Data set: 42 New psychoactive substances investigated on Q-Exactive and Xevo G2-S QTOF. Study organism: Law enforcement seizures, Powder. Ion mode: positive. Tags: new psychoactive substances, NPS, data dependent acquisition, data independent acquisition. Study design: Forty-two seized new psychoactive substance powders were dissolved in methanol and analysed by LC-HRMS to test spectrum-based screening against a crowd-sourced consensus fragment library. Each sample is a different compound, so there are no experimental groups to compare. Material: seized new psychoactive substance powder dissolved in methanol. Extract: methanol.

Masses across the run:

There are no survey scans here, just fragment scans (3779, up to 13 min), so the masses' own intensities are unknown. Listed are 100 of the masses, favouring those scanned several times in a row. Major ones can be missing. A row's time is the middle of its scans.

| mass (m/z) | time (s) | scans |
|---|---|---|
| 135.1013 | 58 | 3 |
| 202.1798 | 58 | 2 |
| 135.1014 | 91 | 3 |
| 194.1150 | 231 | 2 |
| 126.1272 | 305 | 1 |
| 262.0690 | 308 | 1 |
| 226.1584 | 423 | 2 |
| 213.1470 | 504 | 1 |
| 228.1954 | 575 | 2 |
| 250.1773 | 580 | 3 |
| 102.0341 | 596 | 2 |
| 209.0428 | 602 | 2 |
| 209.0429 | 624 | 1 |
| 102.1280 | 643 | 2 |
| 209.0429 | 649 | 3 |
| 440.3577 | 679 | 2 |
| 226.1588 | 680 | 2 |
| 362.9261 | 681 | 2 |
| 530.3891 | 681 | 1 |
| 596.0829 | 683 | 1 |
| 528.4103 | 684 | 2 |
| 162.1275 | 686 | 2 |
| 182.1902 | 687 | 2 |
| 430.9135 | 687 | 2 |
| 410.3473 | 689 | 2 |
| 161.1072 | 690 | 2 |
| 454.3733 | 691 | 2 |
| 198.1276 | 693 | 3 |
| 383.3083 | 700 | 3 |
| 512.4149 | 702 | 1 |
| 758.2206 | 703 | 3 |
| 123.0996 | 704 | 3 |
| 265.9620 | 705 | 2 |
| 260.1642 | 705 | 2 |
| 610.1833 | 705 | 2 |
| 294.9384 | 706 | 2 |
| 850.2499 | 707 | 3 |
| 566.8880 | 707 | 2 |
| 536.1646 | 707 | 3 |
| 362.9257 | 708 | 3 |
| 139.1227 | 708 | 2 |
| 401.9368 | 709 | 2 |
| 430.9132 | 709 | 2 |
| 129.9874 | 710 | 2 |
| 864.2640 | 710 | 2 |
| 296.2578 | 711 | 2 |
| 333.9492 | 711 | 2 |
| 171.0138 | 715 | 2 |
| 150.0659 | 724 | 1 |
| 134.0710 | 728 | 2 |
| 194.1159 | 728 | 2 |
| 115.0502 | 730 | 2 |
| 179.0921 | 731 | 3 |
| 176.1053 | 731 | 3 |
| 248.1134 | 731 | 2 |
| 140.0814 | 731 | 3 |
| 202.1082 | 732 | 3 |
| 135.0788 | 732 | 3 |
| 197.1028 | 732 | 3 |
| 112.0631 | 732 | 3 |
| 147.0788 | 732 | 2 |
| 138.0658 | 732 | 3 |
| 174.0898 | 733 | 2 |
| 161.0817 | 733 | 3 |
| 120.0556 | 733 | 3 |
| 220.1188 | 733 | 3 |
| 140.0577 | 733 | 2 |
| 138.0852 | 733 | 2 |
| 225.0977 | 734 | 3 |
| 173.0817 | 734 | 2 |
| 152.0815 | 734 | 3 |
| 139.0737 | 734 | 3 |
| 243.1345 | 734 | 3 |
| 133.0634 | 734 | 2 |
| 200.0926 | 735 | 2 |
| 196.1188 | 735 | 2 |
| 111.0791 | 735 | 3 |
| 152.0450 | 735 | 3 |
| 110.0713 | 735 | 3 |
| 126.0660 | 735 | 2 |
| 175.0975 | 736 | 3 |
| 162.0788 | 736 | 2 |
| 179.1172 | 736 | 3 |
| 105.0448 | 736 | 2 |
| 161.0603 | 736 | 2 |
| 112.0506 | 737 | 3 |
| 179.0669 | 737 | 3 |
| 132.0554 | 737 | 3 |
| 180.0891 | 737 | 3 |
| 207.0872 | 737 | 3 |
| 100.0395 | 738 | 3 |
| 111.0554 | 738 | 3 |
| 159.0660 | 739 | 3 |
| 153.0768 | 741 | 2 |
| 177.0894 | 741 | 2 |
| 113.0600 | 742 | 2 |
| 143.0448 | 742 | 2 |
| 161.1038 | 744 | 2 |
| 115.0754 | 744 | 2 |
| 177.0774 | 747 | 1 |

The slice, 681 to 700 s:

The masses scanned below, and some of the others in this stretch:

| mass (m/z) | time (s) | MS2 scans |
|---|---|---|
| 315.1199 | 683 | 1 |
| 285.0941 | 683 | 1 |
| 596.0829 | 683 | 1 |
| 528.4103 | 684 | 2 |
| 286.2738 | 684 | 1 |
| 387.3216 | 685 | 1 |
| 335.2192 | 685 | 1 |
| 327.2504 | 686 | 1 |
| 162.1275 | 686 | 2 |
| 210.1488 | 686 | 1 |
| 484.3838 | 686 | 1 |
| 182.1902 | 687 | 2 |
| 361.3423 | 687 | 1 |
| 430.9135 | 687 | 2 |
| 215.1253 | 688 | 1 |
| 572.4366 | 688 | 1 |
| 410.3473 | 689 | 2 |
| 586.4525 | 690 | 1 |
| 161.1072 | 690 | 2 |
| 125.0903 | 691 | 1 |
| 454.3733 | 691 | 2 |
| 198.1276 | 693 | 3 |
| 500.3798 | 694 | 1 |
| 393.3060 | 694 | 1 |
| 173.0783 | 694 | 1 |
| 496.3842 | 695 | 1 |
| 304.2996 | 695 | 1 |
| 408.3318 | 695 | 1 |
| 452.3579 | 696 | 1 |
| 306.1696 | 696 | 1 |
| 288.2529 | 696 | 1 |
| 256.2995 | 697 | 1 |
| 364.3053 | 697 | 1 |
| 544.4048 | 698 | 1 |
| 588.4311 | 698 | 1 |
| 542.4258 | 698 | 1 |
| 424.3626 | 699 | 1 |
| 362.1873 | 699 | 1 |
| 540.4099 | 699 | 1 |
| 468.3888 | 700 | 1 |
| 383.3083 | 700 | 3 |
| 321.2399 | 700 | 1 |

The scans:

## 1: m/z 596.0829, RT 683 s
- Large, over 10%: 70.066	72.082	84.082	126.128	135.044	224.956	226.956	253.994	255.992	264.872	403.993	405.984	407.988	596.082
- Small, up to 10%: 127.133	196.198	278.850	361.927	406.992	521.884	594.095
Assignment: Low-mass fragments fit 126.128 C8H16N+, 84.082 C5H10N+, 72.082 C4H10N+, 70.066 C4H8N+. Formula: undetermined. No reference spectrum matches.

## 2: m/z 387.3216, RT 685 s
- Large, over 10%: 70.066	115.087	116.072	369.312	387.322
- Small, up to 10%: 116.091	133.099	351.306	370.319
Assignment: Tentative: 3-hydroxyhexadecanoyl ornithine (C21H42N2O4, [M+H]+), CCCCCCCCCCCCCC(O)CC(=O)NC(CCCN)C(=O)O, or a close isomer. Branching and double-bond position are not determined by this spectrum.
Peak formulas, by exact mass:
70.066 C4H8N+
115.087 C5H11N2O+
116.072 C5H10NO2+
133.099 C5H13N2O2+
369.312 C21H41N2O3+ (loss of H2O)
387.322 precursor

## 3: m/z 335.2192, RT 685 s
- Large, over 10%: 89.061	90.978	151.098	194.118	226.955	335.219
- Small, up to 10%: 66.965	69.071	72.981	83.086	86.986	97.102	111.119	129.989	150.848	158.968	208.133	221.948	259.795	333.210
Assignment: Low-mass fragments fit 111.119 C8H15+, 97.102 C7H13+, 89.061 C4H9O2+, 83.086 C6H11+, 69.071 C5H9+. Formula: undetermined. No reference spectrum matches.

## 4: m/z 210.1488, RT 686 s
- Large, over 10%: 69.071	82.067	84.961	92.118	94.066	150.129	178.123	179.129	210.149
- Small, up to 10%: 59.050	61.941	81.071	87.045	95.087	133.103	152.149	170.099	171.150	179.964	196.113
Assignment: C12H20NO2+; most likely C12H19NO2 as [M+H]+. No structure assigned.
Peak formulas, by exact mass:
59.050 C3H7O+ (loss of C9H13NO)
69.071 C5H9+ (loss of C7H11NO2)
81.071 C6H9+ (loss of C6H11NO2)
82.067 C5H8N+ (loss of C7H12O2)
87.045 C4H7O2+ (loss of C8H13N)
94.066 C6H8N+ (loss of C6H12O2)
150.129 C10H16N+ (loss of C2H4O2)
178.123 C11H16NO+ (loss of CH4O)
210.149 precursor

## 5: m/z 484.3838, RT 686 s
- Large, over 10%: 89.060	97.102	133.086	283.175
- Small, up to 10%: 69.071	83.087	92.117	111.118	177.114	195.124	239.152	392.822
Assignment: C24H54NO8+; most likely C24H50O8 as [M+NH4]+. No structure assigned.
Structure candidates for C24H50O8 [M+NH4]+, most likely first:
0.26 OCCCCCCCCCCCCOCCOCCOCCOCCOCCOCCO
0.06 CCCCCCCCCCC(O)COCCOCCOCCOCCOCCOCCO
0.68 not listed
Peak formulas, by exact mass:
69.071 C5H9+
83.087 C6H11+
89.060 C4H9O2+
97.102 C7H13+
111.118 C8H15+
133.086 C6H13O3+
177.114 C8H17O4+
195.124 C8H19O5+
283.175 C12H27O7+

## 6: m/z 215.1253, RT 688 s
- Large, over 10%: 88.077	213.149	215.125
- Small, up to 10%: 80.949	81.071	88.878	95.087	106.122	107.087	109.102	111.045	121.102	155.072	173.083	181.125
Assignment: Formula: undetermined. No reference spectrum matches.

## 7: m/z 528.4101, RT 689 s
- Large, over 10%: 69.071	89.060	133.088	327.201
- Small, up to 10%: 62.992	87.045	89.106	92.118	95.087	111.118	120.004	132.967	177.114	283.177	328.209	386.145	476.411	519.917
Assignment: C26H58NO9+; most likely C26H54O9 as [M+NH4]+. No structure assigned.
Structure candidates for C26H54O9 [M+NH4]+, most likely first:
0.15 CCCCCCCCCCC(O)COCCOCCOCCOCCOCCOCCOCCO
0.05 OCCCCCCCCCCCCOCCOCCOCCOCCOCCOCCOCCO (in silico)
0.03 CCCCCCCCCCCC(O)OCCOCCOCCOCCOCCOCCOCCO (in silico)
0.77 not listed
Peak formulas, by exact mass:
69.071 C5H9+
87.045 C4H7O2+
89.060 C4H9O2+
95.087 C7H11+
111.118 C8H15+
133.088 C6H13O3+
177.114 C8H17O4+
283.177 C12H27O7+
327.201 C14H31O8+

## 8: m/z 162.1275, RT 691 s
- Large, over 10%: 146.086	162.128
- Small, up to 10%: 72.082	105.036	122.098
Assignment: Ion formula probably C11H16N+. A better scan would help confirm this.

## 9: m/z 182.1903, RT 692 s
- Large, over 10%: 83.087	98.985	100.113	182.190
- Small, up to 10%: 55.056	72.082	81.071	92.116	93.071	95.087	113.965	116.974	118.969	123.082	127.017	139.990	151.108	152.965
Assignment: The ion is C12H24N+.

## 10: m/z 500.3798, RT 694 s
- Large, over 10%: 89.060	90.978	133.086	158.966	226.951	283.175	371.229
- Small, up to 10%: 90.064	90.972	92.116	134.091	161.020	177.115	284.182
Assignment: C24H54NO9+; most likely C24H50O9 as [M+NH4]+. No structure assigned. Likely class: Organooxygen compounds.
Peak formulas, by exact mass:
89.060 C4H9O2+
133.086 C6H13O3+
177.115 C8H17O4+
283.175 C12H27O7+
371.229 C16H35O9+ (loss of C8H19N)

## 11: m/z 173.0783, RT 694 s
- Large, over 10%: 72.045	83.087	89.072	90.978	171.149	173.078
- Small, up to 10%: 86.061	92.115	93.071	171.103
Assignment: Ion formula probably C6H14NaO4+. Another ion of the same compound would help confirm this. Much of the strong signal is not assigned to this ion.

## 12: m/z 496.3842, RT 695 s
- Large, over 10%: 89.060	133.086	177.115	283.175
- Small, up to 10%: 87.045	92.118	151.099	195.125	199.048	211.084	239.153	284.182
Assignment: C25H54NO8+; most likely C25H50O8 as [M+NH4]+. No structure assigned.
Peak formulas, by exact mass:
89.060 C4H9O2+
133.086 C6H13O3+
283.175 C12H27O7+

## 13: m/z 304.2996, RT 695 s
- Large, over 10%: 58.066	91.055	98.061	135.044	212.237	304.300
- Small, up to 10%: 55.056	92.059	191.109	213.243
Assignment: Low-mass fragments fit 91.055 C7H7+, 58.066 C3H8N+, 55.056 C4H7+. Formula: undetermined. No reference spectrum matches.

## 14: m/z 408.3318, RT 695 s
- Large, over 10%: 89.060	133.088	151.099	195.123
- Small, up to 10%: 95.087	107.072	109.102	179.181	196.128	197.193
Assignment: C21H46NO6+; most likely C21H42O6 as [M+NH4]+. No structure assigned.
Peak formulas, by exact mass:
151.099 C6H15O4+
195.123 C8H19O5+
197.193 C13H25O+

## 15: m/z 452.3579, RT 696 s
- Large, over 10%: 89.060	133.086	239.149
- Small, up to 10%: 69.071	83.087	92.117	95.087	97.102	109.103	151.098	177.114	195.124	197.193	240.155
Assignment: C23H50NO7+; most likely C23H46O7 as [M+NH4]+. No structure assigned.
Peak formulas, by exact mass:
89.060 C4H9O2+
109.103 C8H13+
133.086 C6H13O3+
151.098 C6H15O4+
177.114 C8H17O4+
195.124 C8H19O5+
239.149 C10H23O6+

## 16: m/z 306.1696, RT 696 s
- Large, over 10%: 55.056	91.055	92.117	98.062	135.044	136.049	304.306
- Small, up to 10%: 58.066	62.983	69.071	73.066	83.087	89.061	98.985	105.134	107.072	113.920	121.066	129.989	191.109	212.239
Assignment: Ion formula probably C17H24NO4+.
Peak formulas, by exact mass:
55.056 C4H7+
58.066 C3H8N+
69.071 C5H9+
73.066 C4H9O+
91.055 C7H7+
98.062 C5H8NO+
107.072 C4H11O3+ (loss of C13H13NO)
121.066 C8H9O+ (loss of C9H15NO3)
135.044 C8H7O2+ (loss of C9H17NO2)

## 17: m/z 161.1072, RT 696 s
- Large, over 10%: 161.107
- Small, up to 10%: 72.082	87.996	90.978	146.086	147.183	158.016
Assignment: Ion formula probably C10H13N2+.
Peak formulas, by exact mass:
72.082 C4H10N+ (loss of C6H3N)
161.107 precursor

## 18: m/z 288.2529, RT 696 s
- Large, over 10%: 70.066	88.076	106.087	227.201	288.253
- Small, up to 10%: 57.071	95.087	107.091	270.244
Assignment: Putatively Lauryl diethanolamide (C16H33NO3, [M+H]+): CCCCCCCCCCCC(=O)N(CCO)CCO Branching and double-bond position are not determined by this spectrum. Compound class: Lipids and lipid-like molecules > Fatty Acyls.
Peak formulas, by exact mass:
57.071 C4H9+
70.066 C4H8N+
88.076 C4H10NO+
95.087 C7H11+
106.087 C4H12NO2+ (loss of C12H22O)
227.201 C14H27O2+ (loss of C2H7NO)
270.244 C16H32NO2+ (loss of H2O)
288.253 precursor

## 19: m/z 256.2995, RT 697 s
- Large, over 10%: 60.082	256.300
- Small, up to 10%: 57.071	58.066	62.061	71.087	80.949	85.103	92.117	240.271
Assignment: Trimethyltetradecylammonium, CCCCCCCCCCCCCC[N+](C)(C)C or a close isomer (C17H38N, [M]+). Likely class: Organonitrogen compounds.
Peak formulas, by exact mass:
57.071 C4H9+ (loss of C13H29N)
58.066 C3H8N+ (loss of C14H30)
60.082 C3H10N+ (loss of C14H28)
71.087 C5H11+ (loss of C12H27N)
85.103 C6H13+ (loss of C11H25N)
240.271 C16H34N+ (loss of CH4)
256.300 precursor

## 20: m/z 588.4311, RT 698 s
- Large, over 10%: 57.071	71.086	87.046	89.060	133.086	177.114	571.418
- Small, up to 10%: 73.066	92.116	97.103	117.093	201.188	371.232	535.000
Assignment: C28H62NO11+; most likely C28H58O11 as [M+NH4]+. No structure assigned. Likely class: Organooxygen compounds.
Structure candidates for C28H58O11 [M+NH4]+, most likely first:
0.50 CCCCCCCCOCCOCCOCCOCCOCCOCCOCCOCCOCCOCCO
0.06 CCCCC(CC)COCCOCCOCCOCCOCCOCCOCCOCCOCCOCCO
0.44 not listed
Peak formulas, by exact mass:
57.071 C4H9+
71.086 C5H11+
87.046 C4H7O2+
89.060 C4H9O2+
117.093 C6H13O2+
133.086 C6H13O3+
177.114 C8H17O4+
371.232 C16H35O9+

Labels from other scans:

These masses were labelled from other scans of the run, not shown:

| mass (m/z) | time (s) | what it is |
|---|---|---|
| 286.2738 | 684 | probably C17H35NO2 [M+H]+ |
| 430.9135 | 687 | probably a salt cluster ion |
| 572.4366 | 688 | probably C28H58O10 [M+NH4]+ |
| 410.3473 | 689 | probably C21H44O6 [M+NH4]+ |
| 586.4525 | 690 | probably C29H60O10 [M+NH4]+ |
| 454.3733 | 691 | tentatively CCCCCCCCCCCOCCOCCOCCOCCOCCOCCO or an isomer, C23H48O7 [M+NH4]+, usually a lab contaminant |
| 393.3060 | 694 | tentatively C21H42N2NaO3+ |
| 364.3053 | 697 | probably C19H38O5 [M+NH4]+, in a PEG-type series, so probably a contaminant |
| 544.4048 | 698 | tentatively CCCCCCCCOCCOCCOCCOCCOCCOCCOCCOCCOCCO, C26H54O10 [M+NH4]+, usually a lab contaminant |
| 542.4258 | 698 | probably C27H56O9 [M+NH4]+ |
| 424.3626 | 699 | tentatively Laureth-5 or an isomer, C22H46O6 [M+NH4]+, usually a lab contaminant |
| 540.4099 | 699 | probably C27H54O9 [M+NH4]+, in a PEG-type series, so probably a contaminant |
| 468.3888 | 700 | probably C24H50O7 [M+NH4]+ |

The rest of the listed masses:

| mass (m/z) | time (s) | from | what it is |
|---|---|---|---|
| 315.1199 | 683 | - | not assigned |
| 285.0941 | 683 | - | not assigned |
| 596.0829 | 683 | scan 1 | not assigned |
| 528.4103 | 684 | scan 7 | probably C26H54O9 [M+NH4]+ |
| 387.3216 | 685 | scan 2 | tentatively 3-hydroxyhexadecanoyl ornithine or an isomer, C21H42N2O4 [M+H]+ |
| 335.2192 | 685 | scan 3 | not assigned |
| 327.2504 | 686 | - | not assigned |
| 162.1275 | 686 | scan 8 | tentatively C11H16N+ |
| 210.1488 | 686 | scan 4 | probably C12H19NO2 [M+H]+ |
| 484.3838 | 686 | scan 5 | probably C24H50O8 [M+NH4]+ |
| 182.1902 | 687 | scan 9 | probably C12H24N+ |
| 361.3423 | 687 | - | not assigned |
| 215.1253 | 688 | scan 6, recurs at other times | not assigned (perhaps background, or a peak's tail) |
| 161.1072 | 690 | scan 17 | tentatively C10H13N2+ |
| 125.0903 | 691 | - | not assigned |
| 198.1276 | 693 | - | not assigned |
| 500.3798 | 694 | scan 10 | probably C24H50O9 [M+NH4]+ |
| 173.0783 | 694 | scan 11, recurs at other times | tentatively C6H14NaO4+ (the spectrum may be mixed) (perhaps background, or a peak's tail) |
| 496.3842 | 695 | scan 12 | probably C25H50O8 [M+NH4]+, in a PEG-type series, so probably a contaminant |
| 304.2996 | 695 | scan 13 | not assigned |
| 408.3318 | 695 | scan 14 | probably C21H42O6 [M+NH4]+, in a PEG-type series, so probably a contaminant |
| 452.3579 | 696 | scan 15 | probably C23H46O7 [M+NH4]+, in a PEG-type series, so probably a contaminant |
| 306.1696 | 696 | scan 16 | tentatively C17H24NO4+ |
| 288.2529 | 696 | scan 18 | putatively Lauryl diethanolamide or an isomer, C16H33NO3 [M+H]+, usually a lab contaminant |
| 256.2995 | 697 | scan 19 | Trimethyltetradecylammonium or an isomer, C17H38N [M]+, usually a lab contaminant |
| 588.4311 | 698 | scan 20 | probably C28H58O11 [M+NH4]+ |
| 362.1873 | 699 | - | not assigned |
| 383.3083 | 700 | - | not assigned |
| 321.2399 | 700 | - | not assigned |